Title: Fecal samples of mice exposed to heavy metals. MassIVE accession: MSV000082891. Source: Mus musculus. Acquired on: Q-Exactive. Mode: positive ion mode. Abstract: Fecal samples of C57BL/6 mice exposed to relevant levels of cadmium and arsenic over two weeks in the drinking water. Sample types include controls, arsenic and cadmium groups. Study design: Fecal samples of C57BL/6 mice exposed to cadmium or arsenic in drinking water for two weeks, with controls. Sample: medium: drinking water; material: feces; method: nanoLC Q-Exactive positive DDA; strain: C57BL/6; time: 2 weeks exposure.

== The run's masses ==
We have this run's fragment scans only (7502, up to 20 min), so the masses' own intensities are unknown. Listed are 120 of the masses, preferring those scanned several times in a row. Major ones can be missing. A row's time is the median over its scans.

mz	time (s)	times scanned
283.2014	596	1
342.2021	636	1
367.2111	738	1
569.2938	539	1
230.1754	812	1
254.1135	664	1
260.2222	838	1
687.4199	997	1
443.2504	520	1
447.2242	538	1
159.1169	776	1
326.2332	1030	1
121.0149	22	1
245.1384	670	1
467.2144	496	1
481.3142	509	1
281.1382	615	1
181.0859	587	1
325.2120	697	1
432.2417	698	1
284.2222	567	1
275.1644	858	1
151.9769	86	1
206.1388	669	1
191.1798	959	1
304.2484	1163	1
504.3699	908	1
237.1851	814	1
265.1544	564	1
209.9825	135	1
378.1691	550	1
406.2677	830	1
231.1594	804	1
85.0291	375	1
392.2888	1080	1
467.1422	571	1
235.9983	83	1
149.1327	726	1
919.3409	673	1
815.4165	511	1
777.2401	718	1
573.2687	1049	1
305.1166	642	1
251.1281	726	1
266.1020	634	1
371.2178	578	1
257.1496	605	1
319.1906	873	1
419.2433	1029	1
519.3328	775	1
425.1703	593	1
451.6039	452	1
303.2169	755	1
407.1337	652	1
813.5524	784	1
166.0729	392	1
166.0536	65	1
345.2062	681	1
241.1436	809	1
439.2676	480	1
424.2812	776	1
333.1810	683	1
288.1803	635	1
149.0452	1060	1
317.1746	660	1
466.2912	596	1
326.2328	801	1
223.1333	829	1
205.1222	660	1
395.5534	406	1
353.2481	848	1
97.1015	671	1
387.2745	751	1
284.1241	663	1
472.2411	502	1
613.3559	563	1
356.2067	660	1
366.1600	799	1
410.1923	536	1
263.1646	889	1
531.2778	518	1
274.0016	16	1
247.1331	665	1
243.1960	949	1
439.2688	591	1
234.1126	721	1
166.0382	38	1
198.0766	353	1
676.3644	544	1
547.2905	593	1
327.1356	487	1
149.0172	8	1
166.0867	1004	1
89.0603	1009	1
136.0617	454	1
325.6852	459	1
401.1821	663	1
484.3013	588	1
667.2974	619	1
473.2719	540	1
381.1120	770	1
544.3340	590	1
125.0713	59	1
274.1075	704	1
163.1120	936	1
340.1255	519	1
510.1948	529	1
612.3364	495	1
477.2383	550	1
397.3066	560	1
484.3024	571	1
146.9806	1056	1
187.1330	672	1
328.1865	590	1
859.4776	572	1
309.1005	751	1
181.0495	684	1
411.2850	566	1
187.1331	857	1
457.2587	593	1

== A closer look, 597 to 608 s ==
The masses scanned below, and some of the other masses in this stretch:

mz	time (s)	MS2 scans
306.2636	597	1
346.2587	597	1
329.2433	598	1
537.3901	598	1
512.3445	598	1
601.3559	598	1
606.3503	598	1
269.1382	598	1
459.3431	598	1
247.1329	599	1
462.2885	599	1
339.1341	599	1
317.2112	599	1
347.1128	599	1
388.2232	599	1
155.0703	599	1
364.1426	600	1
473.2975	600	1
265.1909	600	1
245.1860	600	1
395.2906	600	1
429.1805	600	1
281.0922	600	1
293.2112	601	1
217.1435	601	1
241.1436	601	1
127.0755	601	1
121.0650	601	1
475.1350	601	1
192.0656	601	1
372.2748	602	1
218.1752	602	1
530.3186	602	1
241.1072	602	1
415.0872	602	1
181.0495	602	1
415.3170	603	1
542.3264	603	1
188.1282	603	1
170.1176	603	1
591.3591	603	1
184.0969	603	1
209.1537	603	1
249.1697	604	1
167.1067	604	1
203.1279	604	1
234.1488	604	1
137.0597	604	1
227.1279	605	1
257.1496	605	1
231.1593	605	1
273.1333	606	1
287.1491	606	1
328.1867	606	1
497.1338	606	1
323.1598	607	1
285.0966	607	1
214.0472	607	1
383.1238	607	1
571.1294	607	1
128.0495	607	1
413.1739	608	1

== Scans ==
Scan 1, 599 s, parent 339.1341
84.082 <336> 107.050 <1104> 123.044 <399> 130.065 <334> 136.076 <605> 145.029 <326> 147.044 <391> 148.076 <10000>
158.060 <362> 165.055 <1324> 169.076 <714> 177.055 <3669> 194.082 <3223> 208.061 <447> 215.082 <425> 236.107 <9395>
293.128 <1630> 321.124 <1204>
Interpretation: Likely formula C19H18N2O4 ([M+H]+, ion C19H19N2O4+). (p = 0.86). Likely class: Carboxylic acids and derivatives.
Candidates for C19H18N2O4 [M+H]+, with the chance of each:
- O=C(CNC(Cc1ccc(O)cc1)C(=O)O)c1c[nH]c2ccccc12 (in silico), p=0.11
- not listed, p=0.89

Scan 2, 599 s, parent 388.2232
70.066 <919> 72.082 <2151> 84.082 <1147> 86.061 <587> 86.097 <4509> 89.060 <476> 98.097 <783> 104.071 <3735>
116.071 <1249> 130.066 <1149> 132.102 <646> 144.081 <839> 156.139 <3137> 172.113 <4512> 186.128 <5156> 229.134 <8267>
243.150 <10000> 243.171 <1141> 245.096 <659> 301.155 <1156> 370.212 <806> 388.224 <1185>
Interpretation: Fragments: 243.150 C15H19N2O+, 229.134 C14H17N2O+, 186.128 C13H16N+, 172.113 C12H14N+. Likely formula C21H29N3O4 ([M+H]+, ion C21H30N3O4+). (p = 0.96)

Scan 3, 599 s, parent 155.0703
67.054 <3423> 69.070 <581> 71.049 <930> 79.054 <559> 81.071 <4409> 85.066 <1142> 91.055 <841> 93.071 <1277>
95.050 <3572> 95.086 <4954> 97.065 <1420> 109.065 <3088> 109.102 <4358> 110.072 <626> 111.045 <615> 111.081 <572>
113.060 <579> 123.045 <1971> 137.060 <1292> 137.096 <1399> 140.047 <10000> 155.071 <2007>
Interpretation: Ion formula C8H11O3+; adduct and structure open. (p = 1.00)

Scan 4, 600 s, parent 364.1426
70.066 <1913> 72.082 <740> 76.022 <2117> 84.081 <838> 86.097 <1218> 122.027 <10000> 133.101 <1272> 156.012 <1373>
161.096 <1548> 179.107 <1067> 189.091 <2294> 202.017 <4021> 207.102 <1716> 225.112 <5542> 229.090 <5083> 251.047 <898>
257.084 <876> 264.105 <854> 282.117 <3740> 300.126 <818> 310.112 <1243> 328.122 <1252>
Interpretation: Assigned product ions: 229.090 C11H17O3S+, 225.112 C12H17O4+, 122.027 C3H8NO2S+. Likely formula C15H25NO7S ([M+H]+, ion C15H26NO7S+). (p = 0.94) Likely class: Carboxylic acids and derivatives.

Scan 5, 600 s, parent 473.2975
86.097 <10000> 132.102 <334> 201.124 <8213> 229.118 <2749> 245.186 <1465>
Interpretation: Ion formula C22H41N4O7+; adduct and structure open. (p = 1.00) Likely class: Polypeptides.

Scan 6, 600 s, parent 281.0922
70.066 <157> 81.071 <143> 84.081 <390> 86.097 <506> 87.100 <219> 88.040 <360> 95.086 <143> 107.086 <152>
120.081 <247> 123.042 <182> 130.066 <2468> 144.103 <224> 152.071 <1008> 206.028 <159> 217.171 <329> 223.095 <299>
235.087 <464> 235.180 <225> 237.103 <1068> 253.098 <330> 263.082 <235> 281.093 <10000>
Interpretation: Best formula C16H12N2O3 as [M+H]+; not identified further.

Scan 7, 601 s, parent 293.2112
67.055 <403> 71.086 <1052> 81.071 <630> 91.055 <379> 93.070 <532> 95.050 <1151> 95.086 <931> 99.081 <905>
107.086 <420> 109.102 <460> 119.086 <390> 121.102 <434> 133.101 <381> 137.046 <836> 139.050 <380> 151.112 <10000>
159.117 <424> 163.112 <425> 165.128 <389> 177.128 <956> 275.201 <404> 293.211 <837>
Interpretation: Ion formula C18H29O3+; adduct and structure open. (p = 1.00)

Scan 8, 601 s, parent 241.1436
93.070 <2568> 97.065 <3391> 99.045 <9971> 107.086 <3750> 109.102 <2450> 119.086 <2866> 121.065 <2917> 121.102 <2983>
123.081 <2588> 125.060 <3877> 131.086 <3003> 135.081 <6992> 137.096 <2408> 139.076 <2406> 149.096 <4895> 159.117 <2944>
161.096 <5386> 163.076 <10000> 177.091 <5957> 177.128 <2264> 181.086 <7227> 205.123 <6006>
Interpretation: Ion formula C13H21O4+; adduct and structure open. This ion alone may not settle the call. (p = 0.94)

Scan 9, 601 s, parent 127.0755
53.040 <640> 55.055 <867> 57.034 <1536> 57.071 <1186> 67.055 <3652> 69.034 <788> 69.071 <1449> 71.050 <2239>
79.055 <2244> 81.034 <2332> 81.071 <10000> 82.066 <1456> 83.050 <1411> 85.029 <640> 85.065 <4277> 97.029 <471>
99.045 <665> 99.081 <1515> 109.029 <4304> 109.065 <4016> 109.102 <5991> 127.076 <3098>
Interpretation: Assigned ions: 85.065 C5H9O+, 81.071 C6H9+. Ion formula C7H11O2+; adduct and structure open. (p = 1.00)

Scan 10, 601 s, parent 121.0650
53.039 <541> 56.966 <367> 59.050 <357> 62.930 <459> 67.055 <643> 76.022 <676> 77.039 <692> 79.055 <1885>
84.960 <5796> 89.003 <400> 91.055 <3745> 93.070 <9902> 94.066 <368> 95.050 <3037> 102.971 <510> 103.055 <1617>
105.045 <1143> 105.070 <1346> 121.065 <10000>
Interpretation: Ion formula C8H9O+; adduct and structure open. Possibly formed in the source. (p = 1.00)

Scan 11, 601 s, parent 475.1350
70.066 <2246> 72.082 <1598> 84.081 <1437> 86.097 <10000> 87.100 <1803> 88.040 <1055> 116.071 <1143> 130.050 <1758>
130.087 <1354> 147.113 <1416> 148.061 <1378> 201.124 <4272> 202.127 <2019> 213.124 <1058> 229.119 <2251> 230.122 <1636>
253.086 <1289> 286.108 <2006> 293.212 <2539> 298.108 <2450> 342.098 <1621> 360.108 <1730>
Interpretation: Fragments with one fitting formula: 130.050 C5H8NO3+, 86.097 C5H12N+, 84.081 C5H10N+, 72.082 C4H10N+, 70.066 C4H8N+.

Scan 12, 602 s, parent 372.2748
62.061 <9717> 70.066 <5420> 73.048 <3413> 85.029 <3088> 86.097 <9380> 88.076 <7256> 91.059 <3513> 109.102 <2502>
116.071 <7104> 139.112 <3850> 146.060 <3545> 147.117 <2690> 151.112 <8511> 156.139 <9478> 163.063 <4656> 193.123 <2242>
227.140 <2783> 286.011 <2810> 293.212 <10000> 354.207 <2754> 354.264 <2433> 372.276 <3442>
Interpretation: Likely formula C20H37NO5 ([M+H]+, ion C20H38NO5+). (p = 0.92)

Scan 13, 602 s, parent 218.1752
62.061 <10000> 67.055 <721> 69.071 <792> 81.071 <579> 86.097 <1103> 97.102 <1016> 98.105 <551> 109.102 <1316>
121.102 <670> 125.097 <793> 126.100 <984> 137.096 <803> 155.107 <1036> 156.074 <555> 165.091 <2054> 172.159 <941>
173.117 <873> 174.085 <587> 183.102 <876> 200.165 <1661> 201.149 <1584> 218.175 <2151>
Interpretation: Peaks explained: 200.165 C11H22NO2+, 62.061 C2H8NO+. Tentative composition C11H24NO3+. (p = 0.78)

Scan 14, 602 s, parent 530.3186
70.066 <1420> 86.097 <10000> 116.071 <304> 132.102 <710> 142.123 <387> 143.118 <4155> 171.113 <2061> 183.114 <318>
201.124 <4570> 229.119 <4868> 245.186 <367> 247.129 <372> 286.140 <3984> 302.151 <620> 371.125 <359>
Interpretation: Tentatively CCC(C)C(N)C(=O)NCC(=O)NC(CC(=O)O)C(=O)NC(CC(C)C)C(=O)NC(C(=O)O)C(C)CC or a related isomer (C24H43N5O8, [M+H]+). (p = 0.51)

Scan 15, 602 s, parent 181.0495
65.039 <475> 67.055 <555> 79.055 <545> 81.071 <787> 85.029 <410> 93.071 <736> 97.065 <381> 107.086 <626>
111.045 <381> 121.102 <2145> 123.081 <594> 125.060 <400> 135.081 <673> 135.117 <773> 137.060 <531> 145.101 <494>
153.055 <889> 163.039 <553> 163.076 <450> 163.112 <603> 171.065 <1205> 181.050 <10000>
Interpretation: Losses from the precursor: H2O to 163.039, CO to 153.055, CO2 to 137.060. Fragments: 153.055 C8H9O3+, 93.071 C7H9+, 81.071 C6H9+, 67.055 C5H7+. Ion formula C9H9O4+; adduct and structure open. (p = 0.99)

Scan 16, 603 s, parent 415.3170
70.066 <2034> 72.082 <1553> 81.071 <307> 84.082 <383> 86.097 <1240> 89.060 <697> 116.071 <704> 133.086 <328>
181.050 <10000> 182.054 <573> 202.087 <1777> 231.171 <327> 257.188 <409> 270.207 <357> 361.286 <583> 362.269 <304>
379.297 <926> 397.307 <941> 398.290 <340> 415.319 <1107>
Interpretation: Likely formula C22H42N2O5 ([M+H]+, ion C22H43N2O5+). (p = 0.73)

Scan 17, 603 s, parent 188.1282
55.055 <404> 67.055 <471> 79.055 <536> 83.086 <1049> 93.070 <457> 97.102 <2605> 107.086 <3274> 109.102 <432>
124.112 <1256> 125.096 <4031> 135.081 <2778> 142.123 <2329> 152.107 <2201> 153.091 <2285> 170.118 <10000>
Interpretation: Losses from the precursor: H2O to 170.118, H2O + NH3 to 153.091, 2 H2O to 152.107, CH2O2 to 142.123. [M+H]+ of C9H17NO3; best candidate, uncertain: 9-amino-9-oxononanoic acid, NC(=O)CCCCCCCC(=O)O. (p = 0.53).
Candidates for C9H17NO3 [M+H]+, with the chance of each:
- 9-amino-9-oxononanoic acid, NC(=O)CCCCCCCC(=O)O, p=0.53
- 8-amino-7-oxononanoic acid, CC(N)C(=O)CCCCCC(=O)O, p=0.07
- 8-amino-2-methyl-8-oxooctanoic acid, CC(CCCCCC(N)=O)C(=O)O, p=0.05
- not listed, p=0.35

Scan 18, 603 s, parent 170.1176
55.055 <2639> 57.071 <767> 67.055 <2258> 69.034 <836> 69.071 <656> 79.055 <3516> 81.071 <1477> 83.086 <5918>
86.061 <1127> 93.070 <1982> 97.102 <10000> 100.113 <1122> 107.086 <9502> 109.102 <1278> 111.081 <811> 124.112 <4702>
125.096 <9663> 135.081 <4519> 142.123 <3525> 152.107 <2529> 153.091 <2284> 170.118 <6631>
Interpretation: Comes out with scan 17, and the two masses fit one molecule, C9H17NO3, as [M+H]+ there and [M+H-H2O]+ here. That would make the ion C9H16NO2+.

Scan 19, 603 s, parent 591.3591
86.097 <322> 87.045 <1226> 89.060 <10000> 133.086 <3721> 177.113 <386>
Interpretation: Formula C26H54O14, ion [M+H]+. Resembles HO-PEG13-OH (OCCOCCOCCOCCOCCOCCOCCOCCOCCOCCOCCOCCOCCO) but not peak for peak; possibly an isomer.

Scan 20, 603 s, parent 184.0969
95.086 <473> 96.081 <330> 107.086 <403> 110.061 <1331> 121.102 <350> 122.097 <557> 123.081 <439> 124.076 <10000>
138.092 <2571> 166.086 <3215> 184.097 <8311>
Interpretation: Likely formula C9H13NO3 ([M+H]+, ion C9H14NO3+). (p = 0.89).
Candidates for C9H13NO3 [M+H]+, with the chance of each:
- CC1(C)OC(=O)C2C(=O)NCCC21, p=0.07
- O=C(O)CC12CCCN1C(=O)CC2 (in silico), p=0.04
- not listed, p=0.89

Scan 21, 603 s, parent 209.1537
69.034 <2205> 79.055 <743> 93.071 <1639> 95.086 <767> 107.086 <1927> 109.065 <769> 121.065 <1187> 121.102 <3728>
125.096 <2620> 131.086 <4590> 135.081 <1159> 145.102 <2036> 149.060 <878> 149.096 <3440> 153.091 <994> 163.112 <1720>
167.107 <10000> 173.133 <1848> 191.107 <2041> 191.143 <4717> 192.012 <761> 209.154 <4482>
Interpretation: Assigned product ions: 191.143 C13H19O+, 167.107 C10H15O2+, 131.086 C10H11+. Ion formula C13H21O2+; adduct and structure open. (p = 1.00)

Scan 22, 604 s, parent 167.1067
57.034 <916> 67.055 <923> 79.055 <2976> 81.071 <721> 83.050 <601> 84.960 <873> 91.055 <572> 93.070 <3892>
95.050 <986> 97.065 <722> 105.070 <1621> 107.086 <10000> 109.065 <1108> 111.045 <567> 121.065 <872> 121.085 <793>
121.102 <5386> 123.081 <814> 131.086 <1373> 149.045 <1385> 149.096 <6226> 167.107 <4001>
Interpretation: Ion formula C10H15O2+; adduct and structure open. (p = 1.00)

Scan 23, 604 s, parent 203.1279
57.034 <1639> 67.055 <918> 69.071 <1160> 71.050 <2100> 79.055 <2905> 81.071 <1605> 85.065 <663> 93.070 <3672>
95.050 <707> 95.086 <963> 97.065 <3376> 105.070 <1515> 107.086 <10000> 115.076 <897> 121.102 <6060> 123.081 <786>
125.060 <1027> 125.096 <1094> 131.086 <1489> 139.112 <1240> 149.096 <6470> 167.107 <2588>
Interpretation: Assigned product ions: 149.096 C10H13O+, 121.102 C9H13+, 107.086 C8H11+. Likely formula C10H18O4 ([M+H]+, ion C10H19O4+). (p = 0.96)

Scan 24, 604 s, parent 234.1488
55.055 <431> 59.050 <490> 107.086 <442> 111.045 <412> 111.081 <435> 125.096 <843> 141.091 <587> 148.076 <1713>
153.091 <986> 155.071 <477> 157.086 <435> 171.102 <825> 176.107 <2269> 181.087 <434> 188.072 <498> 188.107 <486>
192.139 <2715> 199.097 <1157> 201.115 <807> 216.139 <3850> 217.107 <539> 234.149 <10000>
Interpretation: Assigned product ions: 216.139 C14H18NO+, 192.139 C12H18NO+, 176.107 C11H14NO+, 153.091 C9H13O2+, 148.076 C9H10NO+, 125.096 C8H13O+. Tentative composition C14H20NO2+. (p = 0.77)

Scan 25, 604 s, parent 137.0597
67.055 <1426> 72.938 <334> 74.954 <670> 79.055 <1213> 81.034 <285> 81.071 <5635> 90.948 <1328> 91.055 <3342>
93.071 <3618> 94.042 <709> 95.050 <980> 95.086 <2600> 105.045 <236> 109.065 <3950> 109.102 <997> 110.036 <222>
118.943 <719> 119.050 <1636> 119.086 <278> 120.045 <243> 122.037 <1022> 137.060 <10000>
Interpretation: Ion formula C8H9O2+; adduct and structure open. (p = 1.00)

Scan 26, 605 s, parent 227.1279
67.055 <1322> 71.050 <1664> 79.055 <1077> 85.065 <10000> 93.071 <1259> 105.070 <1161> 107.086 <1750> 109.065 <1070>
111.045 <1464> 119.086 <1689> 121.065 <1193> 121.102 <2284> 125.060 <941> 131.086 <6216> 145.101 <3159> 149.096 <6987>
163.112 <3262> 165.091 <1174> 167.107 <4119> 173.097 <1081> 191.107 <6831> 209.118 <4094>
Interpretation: Losses from the precursor: H2O to 209.118, 2 H2O to 191.107, C2H4O2 to 167.107, CH2O2 + H2O to 163.112. [M+H]+ of C12H18O4; probably 12-hydroxyjasmonic acid, O=C(O)CC1CCC(=O)C1CC=CCCO or a near isomer. (p = 0.83). Likely class: Fatty Acyls.
Candidates for C12H18O4 [M+H]+, with the chance of each:
- 12-hydroxyjasmonic acid, O=C(O)CC1CCC(=O)C1CC=CCCO, p=0.44
- 5-[2-(5-acetyloxolan-2-yl)ethyl]oxolan-2-one, CC(=O)C1CCC(CCC2CCC(=O)O2)O1, p=0.03
- not listed, p=0.53

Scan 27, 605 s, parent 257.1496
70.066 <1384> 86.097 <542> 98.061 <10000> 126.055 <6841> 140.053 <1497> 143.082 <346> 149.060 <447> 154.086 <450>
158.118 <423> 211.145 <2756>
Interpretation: Likely formula C12H20N2O4 ([M+H]+, ion C12H21N2O4+). (p = 0.88). Likely class: Carboxylic acids and derivatives.
Candidates for C12H20N2O4 [M+H]+, with the chance of each:
- CCC(C)C(NC(=O)CN1CCCC1=O)C(=O)O, p=0.16
- CCC(C)C(NC(=O)C1CCCN1C=O)C(=O)O (in silico), p=0.12
- not listed, p=0.72

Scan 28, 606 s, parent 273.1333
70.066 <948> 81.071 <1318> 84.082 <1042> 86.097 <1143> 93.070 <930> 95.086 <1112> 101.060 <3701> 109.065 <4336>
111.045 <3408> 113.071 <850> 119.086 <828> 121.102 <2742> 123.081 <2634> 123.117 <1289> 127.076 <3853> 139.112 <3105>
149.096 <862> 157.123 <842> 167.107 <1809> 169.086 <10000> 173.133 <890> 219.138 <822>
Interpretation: Formula C13H20O6 ([M+H]+), rings plus double bonds: 4. No structure assigned.

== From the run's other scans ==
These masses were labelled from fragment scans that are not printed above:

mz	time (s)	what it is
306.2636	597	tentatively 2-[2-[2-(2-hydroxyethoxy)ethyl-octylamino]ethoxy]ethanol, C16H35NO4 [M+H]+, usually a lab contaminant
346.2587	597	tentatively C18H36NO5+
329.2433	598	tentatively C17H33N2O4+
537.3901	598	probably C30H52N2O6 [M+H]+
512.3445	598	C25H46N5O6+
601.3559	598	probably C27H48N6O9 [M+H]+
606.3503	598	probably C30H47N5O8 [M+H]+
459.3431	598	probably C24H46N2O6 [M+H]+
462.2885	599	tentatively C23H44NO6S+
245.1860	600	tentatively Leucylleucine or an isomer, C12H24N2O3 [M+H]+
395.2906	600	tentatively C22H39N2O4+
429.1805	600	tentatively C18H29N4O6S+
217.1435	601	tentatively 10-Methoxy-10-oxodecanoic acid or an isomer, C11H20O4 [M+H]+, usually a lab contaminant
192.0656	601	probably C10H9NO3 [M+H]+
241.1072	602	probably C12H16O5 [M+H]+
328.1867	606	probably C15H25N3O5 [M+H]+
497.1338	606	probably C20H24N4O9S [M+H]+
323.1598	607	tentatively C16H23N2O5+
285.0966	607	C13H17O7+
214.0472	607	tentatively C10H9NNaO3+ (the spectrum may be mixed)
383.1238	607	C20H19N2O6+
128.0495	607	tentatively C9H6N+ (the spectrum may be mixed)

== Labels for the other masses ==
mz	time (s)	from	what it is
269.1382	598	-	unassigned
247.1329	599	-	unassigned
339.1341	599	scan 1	probably C19H18N2O4 [M+H]+
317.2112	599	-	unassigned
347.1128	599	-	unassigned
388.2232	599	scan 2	probably C21H29N3O4 [M+H]+
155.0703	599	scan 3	C8H11O3+
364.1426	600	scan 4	probably C15H25NO7S [M+H]+
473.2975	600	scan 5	C22H41N4O7+
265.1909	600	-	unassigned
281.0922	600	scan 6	probably C16H12N2O3 [M+H]+
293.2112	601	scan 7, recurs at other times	C18H29O3+ (perhaps background, or a peak's tail)
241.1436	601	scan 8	probably C13H21O4+
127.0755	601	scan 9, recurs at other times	C7H11O2+ (perhaps background, or a peak's tail)
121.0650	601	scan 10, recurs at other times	C8H9O+ (perhaps background, or a peak's tail)
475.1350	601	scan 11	unassigned
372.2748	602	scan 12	probably C20H37NO5 [M+H]+
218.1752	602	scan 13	tentatively C11H24NO3+
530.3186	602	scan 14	tentatively CCC(C)C(N)C(=O)NCC(=O)NC(CC(=O)O)C(=O)NC(CC(C)C)C(=O)NC(C(=O)O)C(C)CC or an isomer, C24H43N5O8 [M+H]+
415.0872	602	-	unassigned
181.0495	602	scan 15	C9H9O4+
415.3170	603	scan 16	probably C22H42N2O5 [M+H]+
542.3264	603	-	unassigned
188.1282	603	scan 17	tentatively 9-amino-9-oxononanoic acid, C9H17NO3 [M+H]+
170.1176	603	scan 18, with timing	probably [M+H-H2O]+ of the molecule that gives 188.1282 (tentatively 9-amino-9-oxononanoic acid)
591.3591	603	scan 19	tentatively HO-PEG13-OH or an isomer, C26H54O14 [M+H]+, usually a lab contaminant
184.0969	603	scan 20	probably C9H13NO3 [M+H]+
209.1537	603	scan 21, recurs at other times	C13H21O2+ (perhaps background, or a peak's tail)
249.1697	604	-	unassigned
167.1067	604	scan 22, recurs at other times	C10H15O2+ (perhaps background, or a peak's tail)
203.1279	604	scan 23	probably C10H18O4 [M+H]+
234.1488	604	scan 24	tentatively C14H20NO2+
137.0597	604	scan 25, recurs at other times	C8H9O2+ (perhaps background, or a peak's tail)
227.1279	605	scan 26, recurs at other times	likely 12-hydroxyjasmonic acid or an isomer, C12H18O4 [M+H]+ (perhaps background, or a peak's tail)
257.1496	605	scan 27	probably C12H20N2O4 [M+H]+
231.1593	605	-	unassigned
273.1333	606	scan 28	probably C13H20O6 [M+H]+
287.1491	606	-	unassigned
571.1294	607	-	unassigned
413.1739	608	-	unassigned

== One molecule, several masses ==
- At 603 s, 2 masses probably come from one molecule, tentatively 9-amino-9-oxononanoic acid (C9H17NO3): 188.1282 [M+H]+ and 170.1176 [M+H-H2O]+.